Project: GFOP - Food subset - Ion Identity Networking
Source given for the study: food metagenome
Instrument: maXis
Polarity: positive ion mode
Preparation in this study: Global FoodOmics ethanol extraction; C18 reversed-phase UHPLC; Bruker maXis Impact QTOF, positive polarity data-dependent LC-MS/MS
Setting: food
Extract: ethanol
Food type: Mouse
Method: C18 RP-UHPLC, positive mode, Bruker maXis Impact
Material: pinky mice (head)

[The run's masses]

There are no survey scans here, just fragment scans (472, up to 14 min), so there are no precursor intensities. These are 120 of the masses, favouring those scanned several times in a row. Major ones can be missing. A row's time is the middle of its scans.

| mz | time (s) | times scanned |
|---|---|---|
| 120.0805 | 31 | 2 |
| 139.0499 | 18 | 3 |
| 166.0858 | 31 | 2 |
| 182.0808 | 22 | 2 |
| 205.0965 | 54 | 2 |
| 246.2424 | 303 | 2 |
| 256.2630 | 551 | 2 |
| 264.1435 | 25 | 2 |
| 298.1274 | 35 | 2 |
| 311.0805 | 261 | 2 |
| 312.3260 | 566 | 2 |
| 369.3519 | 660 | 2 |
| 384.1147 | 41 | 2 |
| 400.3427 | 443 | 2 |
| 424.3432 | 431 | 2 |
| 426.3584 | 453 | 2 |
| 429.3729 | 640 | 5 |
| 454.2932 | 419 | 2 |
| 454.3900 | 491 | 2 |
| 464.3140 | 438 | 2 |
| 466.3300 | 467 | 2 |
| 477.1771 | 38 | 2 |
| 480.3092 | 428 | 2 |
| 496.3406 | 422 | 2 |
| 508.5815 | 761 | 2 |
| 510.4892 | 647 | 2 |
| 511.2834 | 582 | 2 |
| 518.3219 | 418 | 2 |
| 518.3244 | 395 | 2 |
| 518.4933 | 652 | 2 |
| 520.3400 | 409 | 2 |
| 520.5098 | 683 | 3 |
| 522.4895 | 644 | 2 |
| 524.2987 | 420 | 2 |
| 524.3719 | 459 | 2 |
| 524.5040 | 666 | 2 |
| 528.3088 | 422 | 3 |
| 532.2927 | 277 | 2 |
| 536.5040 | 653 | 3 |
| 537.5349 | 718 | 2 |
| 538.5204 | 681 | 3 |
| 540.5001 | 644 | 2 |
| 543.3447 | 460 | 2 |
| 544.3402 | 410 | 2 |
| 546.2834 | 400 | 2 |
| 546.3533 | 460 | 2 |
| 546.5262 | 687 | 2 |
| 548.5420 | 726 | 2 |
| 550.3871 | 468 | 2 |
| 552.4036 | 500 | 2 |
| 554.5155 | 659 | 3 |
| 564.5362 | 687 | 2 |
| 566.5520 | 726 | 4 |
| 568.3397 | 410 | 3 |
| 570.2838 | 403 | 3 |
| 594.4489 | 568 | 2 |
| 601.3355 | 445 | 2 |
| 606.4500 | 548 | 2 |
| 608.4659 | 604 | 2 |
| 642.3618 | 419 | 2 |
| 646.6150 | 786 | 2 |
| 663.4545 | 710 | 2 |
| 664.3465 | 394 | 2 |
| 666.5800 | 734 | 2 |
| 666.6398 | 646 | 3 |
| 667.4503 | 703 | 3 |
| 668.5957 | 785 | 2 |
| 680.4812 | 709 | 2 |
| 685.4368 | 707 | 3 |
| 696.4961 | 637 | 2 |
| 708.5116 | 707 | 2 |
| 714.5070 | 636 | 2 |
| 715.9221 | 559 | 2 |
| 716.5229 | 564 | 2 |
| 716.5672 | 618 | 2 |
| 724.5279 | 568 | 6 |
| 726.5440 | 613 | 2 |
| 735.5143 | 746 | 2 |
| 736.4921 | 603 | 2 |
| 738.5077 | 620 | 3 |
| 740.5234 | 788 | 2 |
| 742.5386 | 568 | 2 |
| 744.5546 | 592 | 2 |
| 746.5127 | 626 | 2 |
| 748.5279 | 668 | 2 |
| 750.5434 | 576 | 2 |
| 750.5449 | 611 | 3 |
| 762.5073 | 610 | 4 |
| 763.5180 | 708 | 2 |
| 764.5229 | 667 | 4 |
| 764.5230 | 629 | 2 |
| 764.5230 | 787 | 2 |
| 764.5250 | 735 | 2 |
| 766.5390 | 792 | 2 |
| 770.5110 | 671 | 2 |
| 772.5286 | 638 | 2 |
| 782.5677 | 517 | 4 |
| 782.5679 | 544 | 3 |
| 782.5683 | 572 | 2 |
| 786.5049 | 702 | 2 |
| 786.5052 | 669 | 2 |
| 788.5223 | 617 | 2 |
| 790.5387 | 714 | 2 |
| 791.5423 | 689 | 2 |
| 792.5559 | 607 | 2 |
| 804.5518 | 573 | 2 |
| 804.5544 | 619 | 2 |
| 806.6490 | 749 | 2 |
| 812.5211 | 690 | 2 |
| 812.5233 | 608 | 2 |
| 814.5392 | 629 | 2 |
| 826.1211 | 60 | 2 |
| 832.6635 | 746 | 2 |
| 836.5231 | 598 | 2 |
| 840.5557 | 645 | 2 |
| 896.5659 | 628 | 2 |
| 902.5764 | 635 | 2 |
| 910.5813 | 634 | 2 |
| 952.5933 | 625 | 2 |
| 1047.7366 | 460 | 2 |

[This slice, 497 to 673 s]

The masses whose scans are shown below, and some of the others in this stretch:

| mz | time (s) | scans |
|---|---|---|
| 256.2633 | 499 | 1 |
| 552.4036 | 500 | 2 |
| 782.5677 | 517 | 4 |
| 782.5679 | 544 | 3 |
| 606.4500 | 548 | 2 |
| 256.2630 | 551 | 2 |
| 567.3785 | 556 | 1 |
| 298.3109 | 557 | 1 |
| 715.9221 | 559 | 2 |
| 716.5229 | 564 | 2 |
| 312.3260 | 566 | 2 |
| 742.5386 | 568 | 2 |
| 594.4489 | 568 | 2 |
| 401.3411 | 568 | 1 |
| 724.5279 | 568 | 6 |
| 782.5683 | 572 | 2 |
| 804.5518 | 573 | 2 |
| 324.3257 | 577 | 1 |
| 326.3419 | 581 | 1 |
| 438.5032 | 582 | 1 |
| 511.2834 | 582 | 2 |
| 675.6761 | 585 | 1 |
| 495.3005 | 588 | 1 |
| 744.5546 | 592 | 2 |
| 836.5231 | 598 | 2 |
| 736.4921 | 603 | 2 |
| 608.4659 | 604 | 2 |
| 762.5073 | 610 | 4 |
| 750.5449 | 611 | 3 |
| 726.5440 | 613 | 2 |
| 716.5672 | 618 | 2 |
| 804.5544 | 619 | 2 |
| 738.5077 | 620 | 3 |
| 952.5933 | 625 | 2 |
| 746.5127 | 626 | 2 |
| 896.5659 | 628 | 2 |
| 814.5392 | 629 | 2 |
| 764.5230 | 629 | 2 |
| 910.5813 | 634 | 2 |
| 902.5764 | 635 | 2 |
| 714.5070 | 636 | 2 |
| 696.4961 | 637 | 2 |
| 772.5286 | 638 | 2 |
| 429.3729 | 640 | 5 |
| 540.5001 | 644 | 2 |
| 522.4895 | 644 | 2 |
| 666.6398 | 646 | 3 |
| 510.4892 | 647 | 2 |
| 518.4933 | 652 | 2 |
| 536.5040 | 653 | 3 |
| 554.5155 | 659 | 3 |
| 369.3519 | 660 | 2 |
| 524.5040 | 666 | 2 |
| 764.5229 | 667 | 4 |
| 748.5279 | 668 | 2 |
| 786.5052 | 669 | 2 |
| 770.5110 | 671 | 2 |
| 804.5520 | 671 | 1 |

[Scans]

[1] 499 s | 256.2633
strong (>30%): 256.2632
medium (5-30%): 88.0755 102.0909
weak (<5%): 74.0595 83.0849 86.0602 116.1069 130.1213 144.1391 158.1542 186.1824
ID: [M+H]+ of C16H33NO; probably Palmitamide, CCCCCCCCCCCCCCCC(N)=O or a near isomer.
Peaks: 256.2632 precursor; 158.1542 C9H20NO+ (loss of C7H14); 116.1069 C6H14NO+; 102.0909 C5H12NO+; 88.0755 C4H10NO+; 86.0602 C4H8NO+; 83.0849 C6H11+; 74.0595 C3H8NO+

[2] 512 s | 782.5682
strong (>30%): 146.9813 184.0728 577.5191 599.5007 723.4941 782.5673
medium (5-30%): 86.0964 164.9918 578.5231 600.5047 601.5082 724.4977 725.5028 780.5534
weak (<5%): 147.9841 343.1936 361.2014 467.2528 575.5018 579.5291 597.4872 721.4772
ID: Probably PC 34:1, C42H82NO8P, as [M+Na]+.
Peaks: 782.5673 precursor; 723.4941 C39H73NaO8P+ (loss of C3H9N); 577.5191 C37H69O4+; 467.2528 C23H41NaO6P+; 164.9918 C2H7NaO5P+; 146.9813 C2H5NaO4P+; 86.0964 C5H12N+

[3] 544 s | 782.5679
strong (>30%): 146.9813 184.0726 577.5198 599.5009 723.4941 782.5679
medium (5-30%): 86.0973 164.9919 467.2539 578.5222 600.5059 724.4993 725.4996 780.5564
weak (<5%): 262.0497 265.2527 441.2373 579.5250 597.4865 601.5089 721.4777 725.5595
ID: Probably PC 34:1, C42H82NO8P, as [M+Na]+.
Peaks: 782.5679 precursor; 723.4941 C39H73NaO8P+ (loss of C3H9N); 577.5198 C37H69O4+; 467.2539 C23H41NaO6P+; 164.9919 C2H7NaO5P+; 146.9813 C2H5NaO4P+; 86.0973 C5H12N+

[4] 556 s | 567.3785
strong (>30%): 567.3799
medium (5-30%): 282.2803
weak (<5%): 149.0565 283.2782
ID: Ion formula probably C29H56N2NaO5S+. Another ion of the same compound would help confirm this.

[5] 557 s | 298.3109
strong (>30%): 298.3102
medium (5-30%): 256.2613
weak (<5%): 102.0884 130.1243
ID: The ion is C19H40NO+.

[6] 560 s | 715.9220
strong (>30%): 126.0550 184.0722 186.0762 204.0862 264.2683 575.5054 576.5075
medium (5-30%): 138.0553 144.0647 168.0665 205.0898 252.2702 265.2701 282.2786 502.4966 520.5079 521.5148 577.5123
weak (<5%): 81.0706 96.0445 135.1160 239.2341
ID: Low-mass fragments fit 144.0647 C6H10NO3+, 138.0553 C7H8NO2+, 126.0550 C6H8NO2+.

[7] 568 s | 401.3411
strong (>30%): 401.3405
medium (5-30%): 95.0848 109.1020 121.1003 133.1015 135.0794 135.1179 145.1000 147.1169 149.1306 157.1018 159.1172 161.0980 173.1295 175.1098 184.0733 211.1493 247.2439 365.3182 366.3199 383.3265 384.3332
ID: Neutral losses: 2 H2O to 365.3182. Low-mass fragments fit 159.1172 C12H15+, 147.1169 C11H15+, 133.1015 C10H13+, 121.1003 C9H13+, 95.0848 C7H11+.

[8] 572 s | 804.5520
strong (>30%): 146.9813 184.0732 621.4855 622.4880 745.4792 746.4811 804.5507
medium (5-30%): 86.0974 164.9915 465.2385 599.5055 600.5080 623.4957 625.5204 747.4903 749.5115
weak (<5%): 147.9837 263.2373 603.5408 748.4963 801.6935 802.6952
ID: Ion C44H80NNaO8P+, likely [M+Na]+ of C44H80NO8P; structure open.
Peaks: 804.5507 precursor; 747.4903 C41H73NaO8P+ (loss of C3H7N); 746.4811 C41H72NaO8P+•; 745.4792 C41H71NaO8P+ (loss of C3H9N); 625.5204 C41H69O4+; 263.2373 C18H31O+; 164.9915 C2H7NaO5P+; 146.9813 C2H5NaO4P+

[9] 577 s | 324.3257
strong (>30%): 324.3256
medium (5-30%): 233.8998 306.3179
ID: The ion is C21H42NO+. A better scan would help confirm this.

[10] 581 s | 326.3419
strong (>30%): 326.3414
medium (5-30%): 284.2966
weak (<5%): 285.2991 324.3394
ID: The ion is C21H44NO+. A better scan would help confirm this.

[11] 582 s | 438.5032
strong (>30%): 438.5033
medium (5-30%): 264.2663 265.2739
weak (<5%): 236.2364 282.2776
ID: Ion formula probably C30H64N+.

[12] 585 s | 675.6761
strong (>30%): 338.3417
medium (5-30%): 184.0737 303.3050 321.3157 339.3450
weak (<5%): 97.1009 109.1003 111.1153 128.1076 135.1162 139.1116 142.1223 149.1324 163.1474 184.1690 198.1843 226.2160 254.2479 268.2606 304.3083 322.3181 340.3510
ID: Ion formula probably C44H87N2O2+.
Peaks: 338.3417 C22H44NO+; 321.3157 C22H41O+; 303.3050 C22H39+; 135.1162 C10H15+

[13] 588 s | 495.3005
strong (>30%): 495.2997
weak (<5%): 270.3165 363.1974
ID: The ion is C29H45NaO3P+. Another ion of the same compound would help confirm this.

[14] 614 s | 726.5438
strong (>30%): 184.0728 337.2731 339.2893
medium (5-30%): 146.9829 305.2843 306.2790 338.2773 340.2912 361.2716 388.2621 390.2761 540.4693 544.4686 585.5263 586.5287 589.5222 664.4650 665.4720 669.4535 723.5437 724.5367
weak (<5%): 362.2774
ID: Ion formula probably C41H77NO7P+. Class: Glycerophospholipids.
Peaks: 540.4693 C40H60+•; 390.2761 C20H41NO4P+; 361.2716 C23H37O3+; 339.2893 C21H39O3+; 337.2731 C21H37O3+; 306.2790 C20H36NO+; 305.2843 C21H37O+

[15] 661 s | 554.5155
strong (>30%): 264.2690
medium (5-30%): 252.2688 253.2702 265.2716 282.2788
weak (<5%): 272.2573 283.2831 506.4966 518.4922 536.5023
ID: Ion C34H68NO4+, likely [M+H]+ of C34H67NO4; structure open.
Peaks: 518.4922 C34H64NO2+ (loss of 2 H2O); 282.2788 C18H36NO+; 264.2690 C18H34N+; 252.2688 C17H34N+

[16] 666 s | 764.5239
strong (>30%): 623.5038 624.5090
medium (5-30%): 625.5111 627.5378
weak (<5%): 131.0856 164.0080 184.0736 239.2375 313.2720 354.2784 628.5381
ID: Level 3: PE 38:6 | C43H74NO8P | [M+H]+.
Peaks: 623.5038 C41H67O4+

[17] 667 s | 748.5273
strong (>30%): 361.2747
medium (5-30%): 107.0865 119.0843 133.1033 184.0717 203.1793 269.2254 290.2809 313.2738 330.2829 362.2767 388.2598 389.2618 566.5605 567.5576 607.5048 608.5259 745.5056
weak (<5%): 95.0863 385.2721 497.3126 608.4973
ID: The ion is C43H75NO7P+.
Peaks: 388.2598 C20H39NO4P+; 361.2747 C23H37O3+; 313.2738 C19H37O3+; 269.2254 C20H29+; 203.1793 C15H23+; 95.0863 C7H11+

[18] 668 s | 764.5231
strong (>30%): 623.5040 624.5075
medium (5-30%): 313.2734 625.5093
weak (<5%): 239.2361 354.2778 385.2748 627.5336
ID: Fragments are those of a phosphatidylethanolamine. Mass fits PE 38:6, C43H74NO8P, as [M+H]+. Only the total of carbons and double bonds is known.
Peaks: 623.5040 C41H67O4+; 313.2734 C19H37O3+

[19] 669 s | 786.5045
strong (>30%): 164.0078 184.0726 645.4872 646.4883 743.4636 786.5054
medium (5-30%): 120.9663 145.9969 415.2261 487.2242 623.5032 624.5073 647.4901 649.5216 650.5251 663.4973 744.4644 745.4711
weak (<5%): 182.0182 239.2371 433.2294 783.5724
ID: Appears at about the same time as scan 16, and together they fit one molecule, C43H74NO8P, as [M+H]+ there and [M+Na]+ here. The ion is then C43H74NNaO8P+.
Peaks: 786.5054 precursor; 743.4636 C41H69NaO8P+ (loss of C2H5N); 623.5032 C41H67O4+; 415.2261 C28H31O3+; 182.0182 C2H10NNaO5P+; 164.0078 C2H8NNaO4P+; 145.9969 C2H6NNaO3P+

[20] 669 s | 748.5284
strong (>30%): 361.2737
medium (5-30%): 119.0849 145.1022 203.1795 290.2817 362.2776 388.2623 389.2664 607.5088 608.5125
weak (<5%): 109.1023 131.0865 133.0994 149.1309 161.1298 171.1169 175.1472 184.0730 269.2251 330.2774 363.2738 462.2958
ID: [M+H]+ of PE O-38:7, C43H74NO7P.
Peaks: 607.5088 C41H67O3+; 462.2958 C23H45NO6P+; 361.2737 C23H37O3+; 330.2774 C22H36NO+; 269.2251 C20H29+; 203.1795 C15H23+; 119.0849 C9H11+

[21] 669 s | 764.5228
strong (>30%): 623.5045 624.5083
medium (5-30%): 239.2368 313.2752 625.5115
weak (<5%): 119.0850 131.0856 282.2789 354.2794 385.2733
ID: phosphatidylethanolamine; PE 38:6; C43H74NO8P; [M+H]+.
Peaks: 623.5045 C41H67O4+; 354.2794 C24H36NO+; 239.2368 C16H31O+

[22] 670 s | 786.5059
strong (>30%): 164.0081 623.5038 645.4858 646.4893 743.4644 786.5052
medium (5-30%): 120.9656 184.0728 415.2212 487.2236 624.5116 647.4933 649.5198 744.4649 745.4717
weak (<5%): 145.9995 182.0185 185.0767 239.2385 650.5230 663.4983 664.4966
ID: Comes out with scan 16, and together they fit one molecule, C43H74NO8P, as [M+H]+ there and [M+Na]+ here. That would make the ion C43H74NNaO8P+.
Peaks: 786.5052 precursor; 743.4644 C41H69NaO8P+ (loss of C2H5N); 649.5198 C39H72NO4P+•; 623.5038 C41H67O4+; 487.2236 C25H37NaO6P+; 415.2212 C19H37NaO6P+; 164.0081 C2H8NNaO4P+; 145.9995 C4H5NO3P+

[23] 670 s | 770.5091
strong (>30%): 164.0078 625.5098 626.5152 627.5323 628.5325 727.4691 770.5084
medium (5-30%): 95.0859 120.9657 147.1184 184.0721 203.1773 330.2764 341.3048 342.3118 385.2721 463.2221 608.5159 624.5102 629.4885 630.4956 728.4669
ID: Appears at about the same time as scan 20, and the two masses fit one molecule, C43H74NO7P, as [M+H]+ there and [M+Na]+ here. That would make the ion C43H74NNaO7P+.
Peaks: 770.5084 precursor; 727.4691 C41H69NaO7P+ (loss of C2H5N); 630.4956 C37H70NNaO3P+; 629.4885 C41H66NaO3+; 342.3118 C22H41NNa+; 341.3048 C21H41O3+; 330.2764 C20H37NNaO+; 164.0078 C2H8NNaO4P+; 95.0859 C7H11+

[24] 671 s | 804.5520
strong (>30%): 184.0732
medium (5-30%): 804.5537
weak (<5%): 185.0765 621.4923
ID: phosphatidylcholine; PC 38:7; C46H78NO8P; [M+H]+.

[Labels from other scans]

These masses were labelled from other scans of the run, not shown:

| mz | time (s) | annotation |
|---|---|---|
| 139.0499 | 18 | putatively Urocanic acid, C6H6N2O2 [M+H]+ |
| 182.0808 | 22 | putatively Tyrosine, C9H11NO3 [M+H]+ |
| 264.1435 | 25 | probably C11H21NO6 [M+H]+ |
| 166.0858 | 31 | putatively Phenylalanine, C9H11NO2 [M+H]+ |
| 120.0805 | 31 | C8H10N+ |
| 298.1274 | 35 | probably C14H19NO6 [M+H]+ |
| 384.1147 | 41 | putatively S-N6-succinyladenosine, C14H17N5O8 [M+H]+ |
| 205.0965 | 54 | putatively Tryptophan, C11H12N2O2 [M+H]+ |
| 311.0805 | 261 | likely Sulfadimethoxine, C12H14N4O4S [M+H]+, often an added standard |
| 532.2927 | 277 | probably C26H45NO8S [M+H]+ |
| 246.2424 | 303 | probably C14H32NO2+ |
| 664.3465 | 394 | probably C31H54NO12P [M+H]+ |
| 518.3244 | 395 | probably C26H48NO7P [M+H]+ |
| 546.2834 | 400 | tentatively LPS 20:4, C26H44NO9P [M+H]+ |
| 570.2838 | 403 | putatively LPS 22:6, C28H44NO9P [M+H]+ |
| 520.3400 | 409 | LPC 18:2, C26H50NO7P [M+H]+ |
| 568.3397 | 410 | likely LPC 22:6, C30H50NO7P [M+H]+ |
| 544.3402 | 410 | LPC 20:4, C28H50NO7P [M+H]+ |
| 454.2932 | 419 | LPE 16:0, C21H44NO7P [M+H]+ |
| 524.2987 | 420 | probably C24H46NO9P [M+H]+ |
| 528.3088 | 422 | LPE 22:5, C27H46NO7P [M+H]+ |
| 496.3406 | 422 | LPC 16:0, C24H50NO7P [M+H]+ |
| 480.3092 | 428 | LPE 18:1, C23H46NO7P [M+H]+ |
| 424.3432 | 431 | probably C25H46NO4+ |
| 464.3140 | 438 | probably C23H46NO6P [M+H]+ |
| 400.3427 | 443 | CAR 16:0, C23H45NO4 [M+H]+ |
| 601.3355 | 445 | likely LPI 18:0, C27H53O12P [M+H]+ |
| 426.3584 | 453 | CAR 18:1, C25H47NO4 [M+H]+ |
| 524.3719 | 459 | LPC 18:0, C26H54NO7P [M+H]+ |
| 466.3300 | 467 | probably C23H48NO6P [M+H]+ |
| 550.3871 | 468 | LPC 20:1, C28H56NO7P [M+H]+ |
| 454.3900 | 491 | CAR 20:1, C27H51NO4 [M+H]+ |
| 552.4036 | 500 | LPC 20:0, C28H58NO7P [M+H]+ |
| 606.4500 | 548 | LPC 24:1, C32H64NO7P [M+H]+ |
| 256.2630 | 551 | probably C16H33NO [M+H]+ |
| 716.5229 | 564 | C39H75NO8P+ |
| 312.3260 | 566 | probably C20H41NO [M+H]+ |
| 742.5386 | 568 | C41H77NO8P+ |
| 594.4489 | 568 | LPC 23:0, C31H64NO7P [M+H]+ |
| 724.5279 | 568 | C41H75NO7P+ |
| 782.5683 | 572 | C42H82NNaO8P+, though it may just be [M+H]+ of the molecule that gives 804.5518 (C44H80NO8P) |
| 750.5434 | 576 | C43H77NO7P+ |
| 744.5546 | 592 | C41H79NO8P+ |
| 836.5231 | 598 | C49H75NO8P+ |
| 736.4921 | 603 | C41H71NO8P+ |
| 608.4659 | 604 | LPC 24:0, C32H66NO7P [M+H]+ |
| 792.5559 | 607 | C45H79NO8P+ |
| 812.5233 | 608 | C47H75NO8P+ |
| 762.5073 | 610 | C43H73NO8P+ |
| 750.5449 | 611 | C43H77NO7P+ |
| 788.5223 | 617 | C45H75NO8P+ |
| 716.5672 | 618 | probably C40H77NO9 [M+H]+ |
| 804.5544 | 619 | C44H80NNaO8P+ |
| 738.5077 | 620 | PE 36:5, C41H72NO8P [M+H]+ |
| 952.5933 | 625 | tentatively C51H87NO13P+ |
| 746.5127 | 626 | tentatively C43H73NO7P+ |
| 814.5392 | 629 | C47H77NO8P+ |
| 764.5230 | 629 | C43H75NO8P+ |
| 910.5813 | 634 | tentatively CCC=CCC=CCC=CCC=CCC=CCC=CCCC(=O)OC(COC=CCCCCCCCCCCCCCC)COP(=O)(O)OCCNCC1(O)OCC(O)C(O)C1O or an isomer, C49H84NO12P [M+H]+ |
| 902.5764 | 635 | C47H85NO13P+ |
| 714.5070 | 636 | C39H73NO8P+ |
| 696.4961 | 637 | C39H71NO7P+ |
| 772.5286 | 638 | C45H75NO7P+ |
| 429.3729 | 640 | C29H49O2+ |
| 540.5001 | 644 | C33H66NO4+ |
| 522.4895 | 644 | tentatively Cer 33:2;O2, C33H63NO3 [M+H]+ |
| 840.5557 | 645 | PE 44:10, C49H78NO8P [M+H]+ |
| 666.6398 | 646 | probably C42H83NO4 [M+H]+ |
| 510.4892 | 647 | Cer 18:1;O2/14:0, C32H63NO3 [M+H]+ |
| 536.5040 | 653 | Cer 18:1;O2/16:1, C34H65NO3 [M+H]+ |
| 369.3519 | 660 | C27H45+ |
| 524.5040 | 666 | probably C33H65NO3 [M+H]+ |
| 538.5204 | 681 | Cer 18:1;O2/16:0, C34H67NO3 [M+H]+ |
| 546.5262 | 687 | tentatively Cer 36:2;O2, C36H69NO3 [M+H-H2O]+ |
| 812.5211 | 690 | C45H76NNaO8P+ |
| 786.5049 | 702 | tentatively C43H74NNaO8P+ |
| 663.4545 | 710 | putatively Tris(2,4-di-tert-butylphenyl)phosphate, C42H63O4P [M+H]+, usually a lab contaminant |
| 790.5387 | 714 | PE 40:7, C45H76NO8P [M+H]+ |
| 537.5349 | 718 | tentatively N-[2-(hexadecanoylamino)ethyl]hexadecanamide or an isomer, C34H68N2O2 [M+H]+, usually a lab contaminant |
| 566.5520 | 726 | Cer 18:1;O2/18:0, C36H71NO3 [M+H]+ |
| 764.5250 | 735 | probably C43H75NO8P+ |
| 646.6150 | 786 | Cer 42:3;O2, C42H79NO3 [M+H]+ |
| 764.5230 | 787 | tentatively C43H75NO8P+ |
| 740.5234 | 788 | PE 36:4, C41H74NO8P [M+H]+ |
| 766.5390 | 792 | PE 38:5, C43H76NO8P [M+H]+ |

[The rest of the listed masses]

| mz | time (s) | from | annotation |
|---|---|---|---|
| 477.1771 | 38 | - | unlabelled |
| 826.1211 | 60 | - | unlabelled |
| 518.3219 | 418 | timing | probably [M+Na]+ of the molecule that gives 496.3406 (LPC 16:0) |
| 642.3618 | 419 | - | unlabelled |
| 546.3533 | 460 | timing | probably [M+Na]+ of the molecule that gives 524.3719 (LPC 18:0) |
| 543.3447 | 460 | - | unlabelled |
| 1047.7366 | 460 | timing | probably [2M+H]+ of the molecule that gives 524.3719 (LPC 18:0) |
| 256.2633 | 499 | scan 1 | likely Palmitamide or an isomer, C16H33NO [M+H]+, usually a lab contaminant |
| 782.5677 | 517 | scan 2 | likely PC 34:1, C42H82NO8P [M+Na]+ |
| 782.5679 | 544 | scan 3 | likely PC 34:1, C42H82NO8P [M+Na]+ |
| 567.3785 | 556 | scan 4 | tentatively C29H56N2NaO5S+ |
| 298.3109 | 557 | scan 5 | probably C19H40NO+ |
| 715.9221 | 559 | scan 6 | unlabelled |
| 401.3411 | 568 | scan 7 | unlabelled |
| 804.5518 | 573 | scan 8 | probably C44H80NO8P [M+Na]+ |
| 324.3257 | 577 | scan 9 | probably C21H42NO+ |
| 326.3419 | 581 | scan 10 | probably C21H44NO+ |
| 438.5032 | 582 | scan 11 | tentatively C30H64N+ |
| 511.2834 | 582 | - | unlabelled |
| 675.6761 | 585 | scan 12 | tentatively C44H87N2O2+ |
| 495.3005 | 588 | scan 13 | probably C29H45NaO3P+ |
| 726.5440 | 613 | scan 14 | tentatively C41H77NO7P+ |
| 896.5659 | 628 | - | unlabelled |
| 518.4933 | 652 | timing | probably [M+H-H2O]+ of the molecule that gives 536.5040 (Cer 18:1;O2/16:1) |
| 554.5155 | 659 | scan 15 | probably C34H67NO4 [M+H]+ |
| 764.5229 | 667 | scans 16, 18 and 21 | PE 38:6, C43H74NO8P [M+H]+ |
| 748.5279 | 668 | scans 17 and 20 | PE O-38:7, C43H74NO7P [M+H]+ |
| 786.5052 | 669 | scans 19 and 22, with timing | probably [M+Na]+ of the molecule that gives 764.5229 (PE 38:6) |
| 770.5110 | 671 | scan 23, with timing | probably [M+Na]+ of the molecule that gives 748.5279 (PE O-38:7) |
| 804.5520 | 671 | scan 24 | PC 38:7, C46H78NO8P [M+H]+ |
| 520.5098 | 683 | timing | probably [M+H-H2O]+ of the molecule that gives 538.5204 (Cer 18:1;O2/16:0) |
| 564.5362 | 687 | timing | probably [M+H]+ of the molecule that gives 546.5262 (tentatively Cer 36:2;O2) |
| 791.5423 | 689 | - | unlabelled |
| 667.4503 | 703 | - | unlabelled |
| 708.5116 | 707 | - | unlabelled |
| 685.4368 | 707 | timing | probably [M+Na]+ of the molecule that gives 663.4545 (putatively Tris(2,4-di-tert-butylphenyl)phosphate), usually a lab contaminant |
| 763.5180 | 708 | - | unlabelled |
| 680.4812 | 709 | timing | probably [M+NH4]+ of the molecule that gives 663.4545 (putatively Tris(2,4-di-tert-butylphenyl)phosphate), usually a lab contaminant |
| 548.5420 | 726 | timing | probably [M+H-H2O]+ of the molecule that gives 566.5520 (Cer 18:1;O2/18:0) |
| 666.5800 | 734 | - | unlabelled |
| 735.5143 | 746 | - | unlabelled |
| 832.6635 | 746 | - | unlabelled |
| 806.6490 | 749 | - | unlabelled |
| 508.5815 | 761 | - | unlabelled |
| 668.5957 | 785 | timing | probably [M+Na]+ of the molecule that gives 646.6150 (Cer 42:3;O2) |

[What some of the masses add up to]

- At 422 s, 2 masses probably come from one molecule, LPC 16:0 (C24H50NO7P): 496.3406 [M+H]+ and 518.3219 [M+Na]+.
- At 459 s, 3 masses probably come from one molecule, LPC 18:0 (C26H54NO7P): 524.3719 [M+H]+, 546.3533 [M+Na]+ and 1047.7366 [2M+H]+.
- At 653 s, 2 masses probably come from one molecule, Cer 18:1;O2/16:1 (C34H65NO3): 536.5040 [M+H]+ and 518.4933 [M+H-H2O]+.
- At 667 s, 2 masses probably come from one molecule, PE 38:6 (C43H74NO8P): 764.5229 [M+H]+ and 786.5052 [M+Na]+.
- At 668 s, 2 masses probably come from one molecule, PE O-38:7 (C43H74NO7P): 748.5279 [M+H]+ and 770.5110 [M+Na]+.
- At 681 s, 2 masses probably come from one molecule, Cer 18:1;O2/16:0 (C34H67NO3): 538.5204 [M+H]+ and 520.5098 [M+H-H2O]+.
- At 687 s, 2 masses probably come from one molecule, tentatively Cer 36:2;O2 (C36H69NO3): 546.5262 [M+H-H2O]+ and 564.5362 [M+H]+.
- At 710 s, 3 masses probably come from one molecule, putatively Tris(2,4-di-tert-butylphenyl)phosphate (C42H63O4P), usually a lab contaminant: 663.4545 [M+H]+, 685.4368 [M+Na]+ and 680.4812 [M+NH4]+.
- At 726 s, 2 masses probably come from one molecule, Cer 18:1;O2/18:0 (C36H71NO3): 566.5520 [M+H]+ and 548.5420 [M+H-H2O]+.
- At 786 s, 2 masses probably come from one molecule, Cer 42:3;O2 (C42H79NO3): 646.6150 [M+H]+ and 668.5957 [M+Na]+.